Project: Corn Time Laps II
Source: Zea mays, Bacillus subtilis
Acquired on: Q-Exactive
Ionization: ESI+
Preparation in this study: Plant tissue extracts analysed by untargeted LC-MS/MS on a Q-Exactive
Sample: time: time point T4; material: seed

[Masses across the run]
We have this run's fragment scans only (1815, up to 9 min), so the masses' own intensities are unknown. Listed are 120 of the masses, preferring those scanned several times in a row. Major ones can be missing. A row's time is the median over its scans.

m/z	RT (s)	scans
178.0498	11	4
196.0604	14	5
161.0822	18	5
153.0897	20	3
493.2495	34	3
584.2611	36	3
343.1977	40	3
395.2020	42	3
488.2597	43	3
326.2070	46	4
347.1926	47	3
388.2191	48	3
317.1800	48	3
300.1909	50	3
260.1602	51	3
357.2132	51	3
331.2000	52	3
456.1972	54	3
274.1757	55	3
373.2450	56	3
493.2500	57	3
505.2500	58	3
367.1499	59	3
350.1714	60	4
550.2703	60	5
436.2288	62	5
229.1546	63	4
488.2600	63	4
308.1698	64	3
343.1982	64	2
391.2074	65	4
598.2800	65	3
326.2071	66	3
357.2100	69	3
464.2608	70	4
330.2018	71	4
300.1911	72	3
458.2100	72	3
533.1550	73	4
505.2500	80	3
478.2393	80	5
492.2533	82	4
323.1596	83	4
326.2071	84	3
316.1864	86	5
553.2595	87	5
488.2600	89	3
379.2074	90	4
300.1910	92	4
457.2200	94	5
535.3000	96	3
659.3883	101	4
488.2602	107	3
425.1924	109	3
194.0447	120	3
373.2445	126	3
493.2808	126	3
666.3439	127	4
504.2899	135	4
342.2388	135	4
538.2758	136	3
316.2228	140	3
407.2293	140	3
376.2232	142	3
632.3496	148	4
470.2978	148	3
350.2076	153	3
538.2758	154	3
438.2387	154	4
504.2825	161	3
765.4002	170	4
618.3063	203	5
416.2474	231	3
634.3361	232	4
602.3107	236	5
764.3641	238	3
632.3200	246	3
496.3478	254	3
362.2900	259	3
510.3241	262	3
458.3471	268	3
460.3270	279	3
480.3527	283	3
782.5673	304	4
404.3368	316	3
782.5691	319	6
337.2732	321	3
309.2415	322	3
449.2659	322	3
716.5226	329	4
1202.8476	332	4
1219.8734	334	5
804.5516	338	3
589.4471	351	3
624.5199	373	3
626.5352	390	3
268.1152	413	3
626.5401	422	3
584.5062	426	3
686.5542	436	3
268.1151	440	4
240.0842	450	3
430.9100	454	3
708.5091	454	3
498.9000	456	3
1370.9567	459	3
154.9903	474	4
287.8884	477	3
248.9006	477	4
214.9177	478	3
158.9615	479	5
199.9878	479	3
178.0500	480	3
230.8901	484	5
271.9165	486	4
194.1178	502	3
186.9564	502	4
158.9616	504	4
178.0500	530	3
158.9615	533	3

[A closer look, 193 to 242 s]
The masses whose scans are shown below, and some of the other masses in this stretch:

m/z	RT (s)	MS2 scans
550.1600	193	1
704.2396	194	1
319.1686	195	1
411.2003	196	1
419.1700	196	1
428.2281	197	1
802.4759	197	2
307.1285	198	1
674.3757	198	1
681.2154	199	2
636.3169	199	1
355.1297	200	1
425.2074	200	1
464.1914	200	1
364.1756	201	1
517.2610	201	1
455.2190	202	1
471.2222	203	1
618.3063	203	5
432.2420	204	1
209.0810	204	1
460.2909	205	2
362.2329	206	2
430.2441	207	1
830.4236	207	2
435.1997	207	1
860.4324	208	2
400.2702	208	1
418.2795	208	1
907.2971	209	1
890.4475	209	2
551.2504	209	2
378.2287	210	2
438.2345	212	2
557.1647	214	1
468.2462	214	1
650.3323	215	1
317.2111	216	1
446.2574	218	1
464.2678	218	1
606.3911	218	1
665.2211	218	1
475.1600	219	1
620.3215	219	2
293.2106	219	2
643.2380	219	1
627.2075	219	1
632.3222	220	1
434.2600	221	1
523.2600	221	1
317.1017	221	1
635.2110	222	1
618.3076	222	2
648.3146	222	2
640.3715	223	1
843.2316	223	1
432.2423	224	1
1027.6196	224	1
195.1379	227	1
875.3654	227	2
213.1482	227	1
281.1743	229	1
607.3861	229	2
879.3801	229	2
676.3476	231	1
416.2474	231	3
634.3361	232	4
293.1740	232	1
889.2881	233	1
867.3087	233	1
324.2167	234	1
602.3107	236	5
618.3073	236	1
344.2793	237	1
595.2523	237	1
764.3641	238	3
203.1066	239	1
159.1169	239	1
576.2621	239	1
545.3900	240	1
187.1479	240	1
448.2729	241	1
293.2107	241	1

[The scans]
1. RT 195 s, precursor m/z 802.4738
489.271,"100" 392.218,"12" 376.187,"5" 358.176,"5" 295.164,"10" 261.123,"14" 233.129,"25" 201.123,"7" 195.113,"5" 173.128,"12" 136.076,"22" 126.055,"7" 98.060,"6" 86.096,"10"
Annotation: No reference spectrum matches. Formula: undetermined. Low-mass fragments fit 173.128 C8H17N2O2+, 136.076 C8H10NO+, 126.055 C6H8NO2+, 86.096 C5H12N+. Often a marker: 136.076 (tyrosine immonium); isomers are possible.

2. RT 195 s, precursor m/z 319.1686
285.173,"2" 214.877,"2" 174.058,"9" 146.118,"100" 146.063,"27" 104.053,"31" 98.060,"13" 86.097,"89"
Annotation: Ion C14H27N2O4S+, likely [M+H]+ of C14H26N2O4S; structure open.
Possible structures for C14H26N2O4S [M+H]+ (probability):
  COC(=O)C(CC(C)C)NC(=O)C(CCSC)NC(C)=O (in silico): 0.20
  something else: 0.80
Assigned peaks:
  86.097 C5H12N+
  98.060 C5H8NO+
  104.053 C4H10NS+
  146.063 C6H12NOS+
  146.118 C7H16NO2+
  174.058 C7H12NO2S+

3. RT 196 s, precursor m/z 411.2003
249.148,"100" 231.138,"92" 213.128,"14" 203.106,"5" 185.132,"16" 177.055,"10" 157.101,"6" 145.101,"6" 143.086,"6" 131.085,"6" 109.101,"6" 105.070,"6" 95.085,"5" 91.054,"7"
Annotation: Ion C21H31O8+, likely [M+H]+ of C21H30O8; structure open.
Assigned peaks:
  91.054 C7H7+
  95.085 C7H11+
  105.070 C8H9+
  109.101 C8H13+
  131.085 C10H11+
  143.086 C11H11+
  145.101 C11H13+
  157.101 C12H13+
  177.055 C10H9O3+
  185.132 C14H17+
  203.106 C13H15O2+
  213.128 C15H17O+
  231.138 C15H19O2+
  249.148 C15H21O3+

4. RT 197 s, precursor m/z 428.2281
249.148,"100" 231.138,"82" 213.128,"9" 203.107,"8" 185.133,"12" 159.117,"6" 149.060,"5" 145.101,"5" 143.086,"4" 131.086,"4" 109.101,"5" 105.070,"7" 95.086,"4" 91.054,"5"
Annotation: Elutes with scan 3, and the two masses fit one molecule, C21H30O8, as [M+H]+ there and [M+NH4]+ here. The ion is then C21H34NO8+.
Assigned peaks:
  91.054 C7H7+
  105.070 C8H9+
  109.101 C8H13+
  131.086 C10H11+
  143.086 C11H11+
  145.101 C11H13+
  149.060 C9H9O2+
  159.117 C12H15+
  185.133 C14H17+
  203.107 C13H15O2+
  213.128 C15H17O+
  231.138 C15H19O2+
  249.148 C15H21O3+

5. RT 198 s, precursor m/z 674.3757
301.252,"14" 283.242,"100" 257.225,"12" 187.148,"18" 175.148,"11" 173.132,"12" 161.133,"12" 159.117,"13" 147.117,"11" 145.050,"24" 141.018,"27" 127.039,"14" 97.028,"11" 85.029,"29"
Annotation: Ion C33H56NO13+, likely [M+NH4]+ of C33H52O13; structure open.
Assigned peaks:
  85.029 C4H5O2+
  97.028 C5H5O2+
  127.039 C6H7O3+
  141.018 C6H5O4+
  145.050 C6H9O4+
  147.117 C11H15+
  159.117 C12H15+
  161.133 C12H17+
  173.132 C13H17+
  175.148 C13H19+
  187.148 C14H19+
  283.242 C21H31+
  301.252 C21H33O+

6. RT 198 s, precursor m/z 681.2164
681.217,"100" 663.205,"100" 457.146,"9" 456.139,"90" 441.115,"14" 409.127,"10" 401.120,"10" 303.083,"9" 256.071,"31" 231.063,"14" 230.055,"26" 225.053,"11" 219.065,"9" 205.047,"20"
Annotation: Ion C33H38NaO14+, likely [M+Na]+ of C33H38O14; structure open.
Assigned peaks:
  205.047 C9H10NaO4+
  219.065 C12H11O4+
  225.053 C12H10NaO3+
  230.055 C11H11NaO4+•
  231.063 C11H12NaO4+
  256.071 C13H13NaO4+•
  303.083 C14H16NaO6+
  401.120 C19H22NaO8+
  441.115 C21H22NaO9+
  456.139 C22H25NaO9+•
  457.146 C22H26NaO9+
  663.205 C33H36NaO13+ (loss of H2O)
  681.217 C33H38NaO14+ (precursor)

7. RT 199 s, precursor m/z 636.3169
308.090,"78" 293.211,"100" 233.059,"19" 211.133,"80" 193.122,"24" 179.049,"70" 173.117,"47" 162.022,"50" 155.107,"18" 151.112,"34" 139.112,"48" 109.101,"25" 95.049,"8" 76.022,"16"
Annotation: Ion C28H50N3O11S+, likely [M+H]+ of C28H49N3O11S; structure open.
Assigned peaks:
  76.022 C2H6NS+
  95.049 C6H7O+
  109.101 C8H13+
  139.112 C9H15O+
  151.112 C10H15O+
  155.107 C9H15O2+
  162.022 C5H8NO3S+
  173.117 C9H17O3+
  193.122 C12H17O2+
  211.133 C12H19O3+
  293.211 C18H29O3+

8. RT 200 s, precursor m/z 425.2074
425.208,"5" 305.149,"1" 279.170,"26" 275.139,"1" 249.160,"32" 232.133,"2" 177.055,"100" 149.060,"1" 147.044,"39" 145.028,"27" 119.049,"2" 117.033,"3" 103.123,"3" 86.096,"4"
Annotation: Ion C24H29N2O5+, likely [M+H]+ of C24H28N2O5; structure open.
Possible structures for C24H28N2O5 [M+H]+ (probability):
  COc1cc(C=CC(=O)NCCCCCNC(=O)C=Cc2ccc(O)cc2)ccc1O (in silico): 0.22
  something else: 0.78
Assigned peaks:
  145.028 C9H5O2+
  147.044 C9H7O2+
  177.055 C10H9O3+
  249.160 C14H21N2O2+
  279.170 C15H23N2O3+
  425.208 C24H29N2O5+ (precursor)

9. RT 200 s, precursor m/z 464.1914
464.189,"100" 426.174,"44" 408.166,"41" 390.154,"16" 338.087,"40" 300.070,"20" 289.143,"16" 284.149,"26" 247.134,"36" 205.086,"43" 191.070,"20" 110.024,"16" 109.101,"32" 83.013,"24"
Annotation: Best ion formula, uncertain: C23H30NO9+.
Assigned peaks:
  83.013 C4H3O2+
  109.101 C8H13+
  110.024 C5H4NO2+
  191.070 C11H11O3+
  205.086 C12H13O3+
  247.134 C15H19O3+
  284.149 C14H22NO5+
  289.143 C17H21O4+
  300.070 C12H14NO8+
  338.087 C15H16NO8+
  390.154 C20H24NO7+ (loss of C3H6O2)
  408.166 C20H26NO8+ (loss of C3H4O)
  426.174 C20H28NO9+ (loss of C3H2)
  464.189 C23H30NO9+ (precursor)

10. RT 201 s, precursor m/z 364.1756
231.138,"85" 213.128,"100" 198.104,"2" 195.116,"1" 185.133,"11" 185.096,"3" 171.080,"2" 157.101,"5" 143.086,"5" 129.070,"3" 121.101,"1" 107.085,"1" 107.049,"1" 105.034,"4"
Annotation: Ion C19H26NO6+, likely [M+NH4]+ of C19H22O6; structure open.
Assigned peaks:
  105.034 C7H5O+
  143.086 C11H11+
  157.101 C12H13+
  185.133 C14H17+
  213.128 C15H17O+
  231.138 C15H19O2+

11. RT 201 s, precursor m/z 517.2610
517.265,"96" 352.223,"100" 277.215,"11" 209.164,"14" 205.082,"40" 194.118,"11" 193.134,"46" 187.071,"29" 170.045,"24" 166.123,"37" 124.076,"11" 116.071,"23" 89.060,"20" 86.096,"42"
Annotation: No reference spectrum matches. Formula: undetermined. Low-mass fragments fit 166.123 C10H16NO+, 124.076 C7H10NO+, 116.071 C5H10NO2+, 89.060 C4H9O2+, 86.096 C5H12N+. Often a marker: 89.060 (polyethylene glycol unit), 86.096 (leucine or isoleucine immonium); isomers are possible.

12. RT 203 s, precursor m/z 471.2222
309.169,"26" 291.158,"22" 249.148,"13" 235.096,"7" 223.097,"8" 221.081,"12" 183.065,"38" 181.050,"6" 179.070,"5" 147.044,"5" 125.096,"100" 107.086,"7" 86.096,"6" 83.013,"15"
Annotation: Best ion formula, uncertain: C23H35O10+.
Assigned peaks:
  83.013 C4H3O2+
  107.086 C8H11+
  125.096 C8H13O+
  147.044 C9H7O2+
  179.070 C10H11O3+
  181.050 C9H9O4+
  183.065 C9H11O4+
  221.081 C12H13O4+
  223.097 C12H15O4+
  235.096 C13H15O4+
  249.148 C15H21O3+
  291.158 C17H23O4+
  309.169 C17H25O5+

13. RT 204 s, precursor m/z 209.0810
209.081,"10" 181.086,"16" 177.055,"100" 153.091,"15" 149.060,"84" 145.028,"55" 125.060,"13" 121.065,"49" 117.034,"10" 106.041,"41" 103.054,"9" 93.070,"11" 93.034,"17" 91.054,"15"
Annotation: Likely Sinapaldehyde, COc1cc(C=CC=O)cc(OC)c1O or a close isomer (C11H12O4, [M+H]+).
Possible structures for C11H12O4 [M+H]+ (probability):
  Sinapaldehyde, COc1cc(C=CC=O)cc(OC)c1O: 0.46
  6,8-dimethoxy-2H-chromen-7-ol, COc1cc2c(c(OC)c1O)OCC=C2: 0.05
  C=CCC1=CC(=O)C(OC)=C(OC)C1=O (in silico): 0.03
  something else: 0.46
Assigned peaks:
  91.054 C7H7+
  93.034 C6H5O+
  93.070 C7H9+
  103.054 C8H7+
  106.041 C7H6O+•
  117.034 C8H5O+ (loss of C3H8O3)
  121.065 C8H9O+ (loss of C3H4O3)
  125.060 C7H9O2+ (loss of C4H4O2)
  145.028 C9H5O2+
  149.060 C9H9O2+ (loss of C2H4O2)
  153.091 C9H13O2+ (loss of C2O2)
  177.055 C10H9O3+ (loss of CH4O)
  181.086 C10H13O3+ (loss of CO)
  209.081 C11H13O4+ (precursor)

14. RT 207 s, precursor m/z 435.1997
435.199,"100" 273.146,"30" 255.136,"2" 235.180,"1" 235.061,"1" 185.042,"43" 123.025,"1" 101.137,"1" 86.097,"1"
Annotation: Ion C21H32NaO8+, likely [M+Na]+ of C21H32O8; structure open. Likely class: Prenol lipids. This ion alone may not settle the call.
Assigned peaks:
  185.042 C6H10NaO5+
  273.146 C15H22NaO3+
  435.199 C21H32NaO8+ (precursor)

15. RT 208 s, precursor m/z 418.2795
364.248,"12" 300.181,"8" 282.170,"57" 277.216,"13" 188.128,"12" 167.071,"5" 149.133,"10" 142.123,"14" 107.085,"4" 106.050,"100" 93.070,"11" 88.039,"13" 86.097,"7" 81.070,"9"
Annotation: Ion C21H40NO7+, likely [M+H]+ of C21H39NO7; structure open.
Assigned peaks:
  81.070 C6H9+
  86.097 C5H12N+
  88.039 C3H6NO2+
  93.070 C7H9+
  106.050 C3H8NO3+
  107.085 C8H11+
  142.123 C8H16NO+
  149.133 C11H17+
  167.071 C9H11O3+
  188.128 C9H18NO3+
  277.216 C18H29O2+
  300.181 C15H26NO5+
  364.248 C21H34NO4+ (loss of 3 H2O)

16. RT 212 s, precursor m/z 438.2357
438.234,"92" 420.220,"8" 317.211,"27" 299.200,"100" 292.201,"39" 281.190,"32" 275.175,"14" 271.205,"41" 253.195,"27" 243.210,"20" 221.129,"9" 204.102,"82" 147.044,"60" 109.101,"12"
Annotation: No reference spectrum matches. Formula: undetermined. Low-mass fragments fit 109.101 C8H13+.

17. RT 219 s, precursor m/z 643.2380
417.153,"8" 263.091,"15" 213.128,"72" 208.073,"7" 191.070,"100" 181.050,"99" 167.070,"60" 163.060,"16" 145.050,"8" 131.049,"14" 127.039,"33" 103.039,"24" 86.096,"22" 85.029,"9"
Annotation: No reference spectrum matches. Formula: undetermined. Low-mass fragments fit 127.039 C6H7O3+, 103.039 C4H7O3+, 86.096 C5H12N+, 85.029 C4H5O2+. Often a marker: 86.096 (leucine or isoleucine immonium); isomers are possible.

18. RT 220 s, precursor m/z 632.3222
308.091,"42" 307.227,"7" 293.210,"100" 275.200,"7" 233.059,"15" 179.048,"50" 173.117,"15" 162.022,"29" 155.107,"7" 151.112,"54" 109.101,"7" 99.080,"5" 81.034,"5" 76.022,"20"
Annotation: Ion C29H50N3O10S+, likely [M+H]+ of C29H49N3O10S; structure open.
Assigned peaks:
  76.022 C2H6NS+
  81.034 C5H5O+
  99.080 C6H11O+
  109.101 C8H13+
  151.112 C10H15O+
  155.107 C9H15O2+
  162.022 C5H8NO3S+
  173.117 C9H17O3+
  293.210 C18H29O3+
  307.227 C19H31O3+

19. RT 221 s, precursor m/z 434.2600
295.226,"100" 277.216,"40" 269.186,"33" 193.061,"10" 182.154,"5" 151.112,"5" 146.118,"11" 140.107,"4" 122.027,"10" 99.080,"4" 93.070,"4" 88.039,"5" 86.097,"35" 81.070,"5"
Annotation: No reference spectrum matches. Formula: undetermined. Low-mass fragments fit 146.118 C7H16NO2+, 86.097 C5H12N+. Often a marker: 86.097 (leucine or isoleucine immonium); isomers are possible.

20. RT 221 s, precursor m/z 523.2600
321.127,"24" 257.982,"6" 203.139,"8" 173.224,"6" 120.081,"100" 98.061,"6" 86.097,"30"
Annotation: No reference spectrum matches. Formula: undetermined. Low-mass fragments fit 120.081 C8H10N+, 86.097 C5H12N+. Often a marker: 120.081 (phenylalanine immonium), 86.097 (leucine or isoleucine immonium); isomers are possible.

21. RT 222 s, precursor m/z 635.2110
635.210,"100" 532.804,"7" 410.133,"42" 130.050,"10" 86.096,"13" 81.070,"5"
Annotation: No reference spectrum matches. Formula: undetermined. Low-mass fragments fit 130.050 C5H8NO3+, 86.096 C5H12N+, 81.070 C6H9+. Often a marker: 86.096 (leucine or isoleucine immonium); isomers are possible.

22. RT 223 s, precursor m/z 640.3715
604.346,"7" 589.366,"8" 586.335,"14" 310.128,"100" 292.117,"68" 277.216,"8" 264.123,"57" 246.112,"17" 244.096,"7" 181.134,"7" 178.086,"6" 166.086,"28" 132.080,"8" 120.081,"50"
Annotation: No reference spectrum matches. Formula: undetermined. Low-mass fragments fit 132.080 C9H10N+, 120.081 C8H10N+. Often a marker: 120.081 (phenylalanine immonium); isomers are possible.

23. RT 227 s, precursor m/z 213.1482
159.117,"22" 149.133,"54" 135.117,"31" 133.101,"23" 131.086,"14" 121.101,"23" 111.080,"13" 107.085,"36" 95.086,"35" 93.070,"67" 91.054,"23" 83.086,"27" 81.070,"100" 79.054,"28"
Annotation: Composition C12H21O3+; not identified further.
Assigned peaks:
  79.054 C6H7+
  81.070 C6H9+
  83.086 C6H11+
  91.054 C7H7+
  93.070 C7H9+
  95.086 C7H11+
  107.085 C8H11+
  111.080 C7H11O+
  121.101 C9H13+ (loss of C3H8O3)
  131.086 C10H11+
  133.101 C10H13+
  135.117 C10H15+ (loss of C2H6O3)
  149.133 C11H17+ (loss of CH2O2 + H2O)
  159.117 C12H15+ (loss of 3 H2O)

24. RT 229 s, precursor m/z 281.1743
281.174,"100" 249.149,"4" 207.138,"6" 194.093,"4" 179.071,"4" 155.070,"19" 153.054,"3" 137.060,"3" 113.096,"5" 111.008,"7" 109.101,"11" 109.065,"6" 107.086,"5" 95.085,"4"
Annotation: Ion C16H25O4+, likely [M+H]+ of C16H24O4; structure open.
Possible structures for C16H24O4 [M+H]+ (probability):
  Fusarester D, CCC(CO)CC(C)C=C(C)c1cc(=O)cc(OC)o1: 0.24
  COc1cc(=O)cc(C(C)=CC(C)CC(C)CCO)o1: 0.06
  something else: 0.70
Assigned peaks:
  95.085 C7H11+
  107.086 C8H11+
  109.065 C7H9O+
  109.101 C8H13+
  111.008 C5H3O3+
  113.096 C7H13O+
  137.060 C8H9O2+
  153.054 C8H9O3+
  155.070 C8H11O3+
  179.071 C10H11O3+
  194.093 C11H14O3+•
  207.138 C13H19O2+ (loss of C3H6O2)
  249.149 C15H21O3+ (loss of CH4O)
  281.174 C16H25O4+ (precursor)

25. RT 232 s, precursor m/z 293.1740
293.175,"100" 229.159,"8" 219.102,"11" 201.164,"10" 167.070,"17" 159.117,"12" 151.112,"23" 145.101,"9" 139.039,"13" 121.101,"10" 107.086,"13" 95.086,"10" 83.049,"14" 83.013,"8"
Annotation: Ion C17H25O4+, likely [M+H]+ of C17H24O4; structure open.
Possible structures for C17H24O4 [M+H]+ (probability):
  Capsulactone, CC(=CC(C)C(C)O)C=C(C)c1oc(=O)c(C)c(O)c1C: 0.30
  salinipyrone A, CCC(O)C(C)C=C(C)C=Cc1oc(=O)c(C)c(O)c1C: 0.09
  something else: 0.61
Assigned peaks:
  83.013 C4H3O2+
  83.049 C5H7O+
  95.086 C7H11+
  107.086 C8H11+
  121.101 C9H13+
  139.039 C7H7O3+
  145.101 C11H13+
  151.112 C10H15O+
  159.117 C12H15+
  167.070 C9H11O3+
  201.164 C15H21+ (loss of C2H4O4)
  219.102 C13H15O3+ (loss of C4H10O)
  229.159 C16H21O+ (loss of CH2O2 + H2O)
  293.175 C17H25O4+ (precursor)

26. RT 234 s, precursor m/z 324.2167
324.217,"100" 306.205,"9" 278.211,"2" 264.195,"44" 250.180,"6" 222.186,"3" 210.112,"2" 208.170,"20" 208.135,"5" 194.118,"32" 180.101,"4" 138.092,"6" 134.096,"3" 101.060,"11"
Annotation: Composition C18H30NO4+; not identified further.
Assigned peaks:
  101.060 C5H9O2+
  134.096 C9H12N+
  138.092 C8H12NO+
  180.101 C10H14NO2+
  194.118 C11H16NO2+
  208.170 C13H22NO+
  210.112 C11H16NO3+
  222.186 C14H24NO+
  250.180 C15H24NO2+ (loss of C3H6O2)
  264.195 C16H26NO2+ (loss of C2H4O2)
  278.211 C17H28NO2+ (loss of CH2O2)
  306.205 C18H28NO3+ (loss of H2O)
  324.217 C18H30NO4+ (precursor)

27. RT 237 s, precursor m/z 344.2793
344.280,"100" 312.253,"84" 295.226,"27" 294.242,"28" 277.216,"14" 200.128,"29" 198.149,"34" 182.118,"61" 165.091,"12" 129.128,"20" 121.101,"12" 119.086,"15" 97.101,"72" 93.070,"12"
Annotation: Composition C19H38NO4+; not identified further.
Assigned peaks:
  93.070 C7H9+
  97.101 C7H13+
  119.086 C9H11+
  121.101 C9H13+
  129.128 C8H17O+
  165.091 C10H13O2+
  182.118 C10H16NO2+
  198.149 C11H20NO2+
  200.128 C10H18NO3+
  277.216 C18H29O2+
  294.242 C18H32NO2+
  295.226 C18H31O3+
  312.253 C18H34NO3+ (loss of CH4O)
  344.280 C19H38NO4+ (precursor)

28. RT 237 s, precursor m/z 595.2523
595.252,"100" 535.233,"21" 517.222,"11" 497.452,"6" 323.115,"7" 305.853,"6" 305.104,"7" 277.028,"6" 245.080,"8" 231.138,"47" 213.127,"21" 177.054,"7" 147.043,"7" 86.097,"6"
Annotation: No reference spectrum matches. Formula: undetermined. Neutral losses: C2H4O2 to 535.233. Low-mass fragments fit 86.097 C5H12N+.

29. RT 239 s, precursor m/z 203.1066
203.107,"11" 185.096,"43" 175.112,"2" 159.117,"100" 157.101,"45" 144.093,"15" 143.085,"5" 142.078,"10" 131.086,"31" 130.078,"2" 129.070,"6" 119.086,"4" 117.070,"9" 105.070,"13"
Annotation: Composition C13H15O2+; not identified further.
Assigned peaks:
  105.070 C8H9+ (loss of C5H6O2)
  117.070 C9H9+ (loss of C4H6O2)
  119.086 C9H11+ (loss of C4H4O2)
  129.070 C10H9+ (loss of C3H6O2)
  131.086 C10H11+ (loss of C3H4O2)
  143.085 C11H11+ (loss of C2H4O2)
  144.093 C11H12+•
  157.101 C12H13+ (loss of CH2O2)
  159.117 C12H15+ (loss of CO2)
  185.096 C13H13O+ (loss of H2O)
  203.107 C13H15O2+ (precursor)

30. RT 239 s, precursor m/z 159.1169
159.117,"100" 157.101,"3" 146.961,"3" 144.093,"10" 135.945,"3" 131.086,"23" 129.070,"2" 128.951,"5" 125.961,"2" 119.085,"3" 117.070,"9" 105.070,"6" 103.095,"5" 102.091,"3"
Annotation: Composition C12H15+; not identified further.
Possible structures for C12H16O [M+H-H2O]+ (probability):
  4,6-dimethyl-1,2,3,4-tetrahydronaphthalen-1-ol, Cc1ccc2c(c1)C(C)CCC2O: 0.09
  1,6-dimethyl-3,4-dihydro-2H-naphthalen-1-ol, Cc1ccc2c(c1)CCCC2(C)O: 0.09
  4,5-dimethyl-1,2,3,4-tetrahydronaphthalen-1-ol, Cc1cccc2c1C(C)CCC2O: 0.05
  2,2,5-trimethyl-1,3-dihydroinden-1-ol, Cc1ccc2c(c1)CC(C)(C)C2O: 0.03
  something else: 0.74
Assigned peaks:
  105.070 C8H9+ (loss of C4H6)
  117.070 C9H9+ (loss of C3H6)
  119.085 C9H11+ (loss of C3H4)
  129.070 C10H9+ (loss of C2H6)
  131.086 C10H11+ (loss of C2H4)
  144.093 C11H12+•
  159.117 C12H15+ (precursor)

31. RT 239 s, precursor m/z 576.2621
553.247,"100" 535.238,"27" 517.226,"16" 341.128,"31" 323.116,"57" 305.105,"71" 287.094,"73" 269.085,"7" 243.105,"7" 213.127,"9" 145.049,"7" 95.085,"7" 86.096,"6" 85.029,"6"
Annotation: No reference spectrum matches. Formula: undetermined. Low-mass fragments fit 95.085 C7H11+, 86.096 C5H12N+, 85.029 C4H5O2+.

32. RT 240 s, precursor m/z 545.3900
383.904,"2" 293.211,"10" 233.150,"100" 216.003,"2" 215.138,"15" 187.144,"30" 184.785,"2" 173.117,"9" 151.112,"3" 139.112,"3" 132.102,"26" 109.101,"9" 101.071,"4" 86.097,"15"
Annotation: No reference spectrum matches. Formula candidates: C27H53N4O7+, score 0.27. Low-mass fragments fit 173.117 C9H17O3+, 132.102 C6H14NO2+, 109.101 C8H13+, 86.097 C5H12N+.

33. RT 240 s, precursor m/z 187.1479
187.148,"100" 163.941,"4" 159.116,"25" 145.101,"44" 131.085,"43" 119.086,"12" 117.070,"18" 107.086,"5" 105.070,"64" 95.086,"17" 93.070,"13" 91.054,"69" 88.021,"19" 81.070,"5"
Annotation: Composition C14H19+; not identified further.
Assigned peaks:
  81.070 C6H9+
  91.054 C7H7+ (loss of C7H12)
  93.070 C7H9+ (loss of C7H10)
  95.086 C7H11+ (loss of C7H8)
  105.070 C8H9+ (loss of C6H10)
  107.086 C8H11+ (loss of C6H8)
  117.070 C9H9+ (loss of C5H10)
  119.086 C9H11+ (loss of C5H8)
  131.085 C10H11+ (loss of C4H8)
  145.101 C11H13+ (loss of C3H6)
  159.116 C12H15+ (loss of C2H4)
  187.148 C14H19+ (precursor)

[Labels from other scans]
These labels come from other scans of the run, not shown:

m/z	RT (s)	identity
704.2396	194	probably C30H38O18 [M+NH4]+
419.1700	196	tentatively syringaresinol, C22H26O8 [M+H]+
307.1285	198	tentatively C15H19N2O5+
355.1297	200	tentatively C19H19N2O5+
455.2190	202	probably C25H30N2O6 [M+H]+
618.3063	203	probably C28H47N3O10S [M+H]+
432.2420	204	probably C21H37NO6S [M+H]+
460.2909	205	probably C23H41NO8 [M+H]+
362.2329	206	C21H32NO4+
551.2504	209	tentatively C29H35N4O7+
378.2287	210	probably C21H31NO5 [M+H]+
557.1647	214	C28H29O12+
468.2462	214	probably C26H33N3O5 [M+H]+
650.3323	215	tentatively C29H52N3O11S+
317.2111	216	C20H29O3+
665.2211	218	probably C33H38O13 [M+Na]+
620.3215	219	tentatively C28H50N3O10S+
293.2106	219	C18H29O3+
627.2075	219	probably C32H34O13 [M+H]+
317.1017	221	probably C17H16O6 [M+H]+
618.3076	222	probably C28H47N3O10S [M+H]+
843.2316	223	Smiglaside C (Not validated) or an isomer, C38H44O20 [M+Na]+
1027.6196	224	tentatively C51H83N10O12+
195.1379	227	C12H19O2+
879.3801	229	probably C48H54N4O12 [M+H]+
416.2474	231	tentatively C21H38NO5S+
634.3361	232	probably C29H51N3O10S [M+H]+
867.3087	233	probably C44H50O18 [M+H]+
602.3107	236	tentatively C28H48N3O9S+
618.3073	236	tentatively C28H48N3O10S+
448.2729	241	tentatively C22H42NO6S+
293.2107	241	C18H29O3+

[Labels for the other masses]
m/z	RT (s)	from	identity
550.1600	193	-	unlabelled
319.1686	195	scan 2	probably C14H26N2O4S [M+H]+
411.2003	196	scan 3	probably C21H30O8 [M+H]+
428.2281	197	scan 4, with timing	probably [M+NH4]+ of the molecule that gives 411.2003 (C21H30O8)
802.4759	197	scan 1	unlabelled
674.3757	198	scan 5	probably C33H52O13 [M+NH4]+
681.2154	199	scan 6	probably C33H38O14 [M+Na]+
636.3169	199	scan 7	probably C28H49N3O11S [M+H]+
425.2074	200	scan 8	probably C24H28N2O5 [M+H]+
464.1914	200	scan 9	tentatively C23H30NO9+
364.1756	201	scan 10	probably C19H22O6 [M+NH4]+
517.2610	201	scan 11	unlabelled
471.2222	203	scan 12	tentatively C23H35O10+
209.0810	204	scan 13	likely Sinapaldehyde or an isomer, C11H12O4 [M+H]+
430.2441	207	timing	probably [M+NH4]+ of the molecule that gives 435.1997 (C21H32O8)
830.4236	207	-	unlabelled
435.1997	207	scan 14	probably C21H32O8 [M+Na]+
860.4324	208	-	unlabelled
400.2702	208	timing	probably [M+H-H2O]+ of the molecule that gives 418.2795 (C21H39NO7)
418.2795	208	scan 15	probably C21H39NO7 [M+H]+
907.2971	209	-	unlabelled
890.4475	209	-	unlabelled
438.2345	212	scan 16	unlabelled
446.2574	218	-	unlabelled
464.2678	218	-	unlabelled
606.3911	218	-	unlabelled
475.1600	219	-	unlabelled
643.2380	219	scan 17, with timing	probably [M+H]+ of the molecule that gives 665.2211 (C33H38O13)
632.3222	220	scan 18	probably C29H49N3O10S [M+H]+
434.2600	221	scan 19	unlabelled
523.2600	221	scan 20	unlabelled
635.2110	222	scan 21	unlabelled
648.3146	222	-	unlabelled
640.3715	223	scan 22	unlabelled
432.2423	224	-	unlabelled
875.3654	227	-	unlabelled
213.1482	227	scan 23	C12H21O3+
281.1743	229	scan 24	probably C16H24O4 [M+H]+
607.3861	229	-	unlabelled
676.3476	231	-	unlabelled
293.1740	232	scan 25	probably C17H24O4 [M+H]+
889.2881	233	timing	probably [M+Na]+ of the molecule that gives 867.3087 (C44H50O18)
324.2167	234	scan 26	C18H30NO4+
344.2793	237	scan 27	C19H38NO4+
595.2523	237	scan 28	unlabelled
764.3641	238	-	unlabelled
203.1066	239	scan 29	C13H15O2+
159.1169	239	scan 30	C12H15+
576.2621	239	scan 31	unlabelled
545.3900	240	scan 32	unlabelled
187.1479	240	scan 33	C14H19+

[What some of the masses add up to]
- At 196 s, 2 masses probably come from one molecule, C21H30O8: 411.2003 [M+H]+ and 428.2281 [M+NH4]+.
- At 207 s, 2 masses probably come from one molecule, C21H32O8: 435.1997 [M+Na]+ and 430.2441 [M+NH4]+.
- At 208 s, 2 masses probably come from one molecule, C21H39NO7: 418.2795 [M+H]+ and 400.2702 [M+H-H2O]+.
- At 218 s, 2 masses probably come from one molecule, C33H38O13: 665.2211 [M+Na]+ and 643.2380 [M+H]+.
- At 233 s, 2 masses probably come from one molecule, C44H50O18: 867.3087 [M+H]+ and 889.2881 [M+Na]+.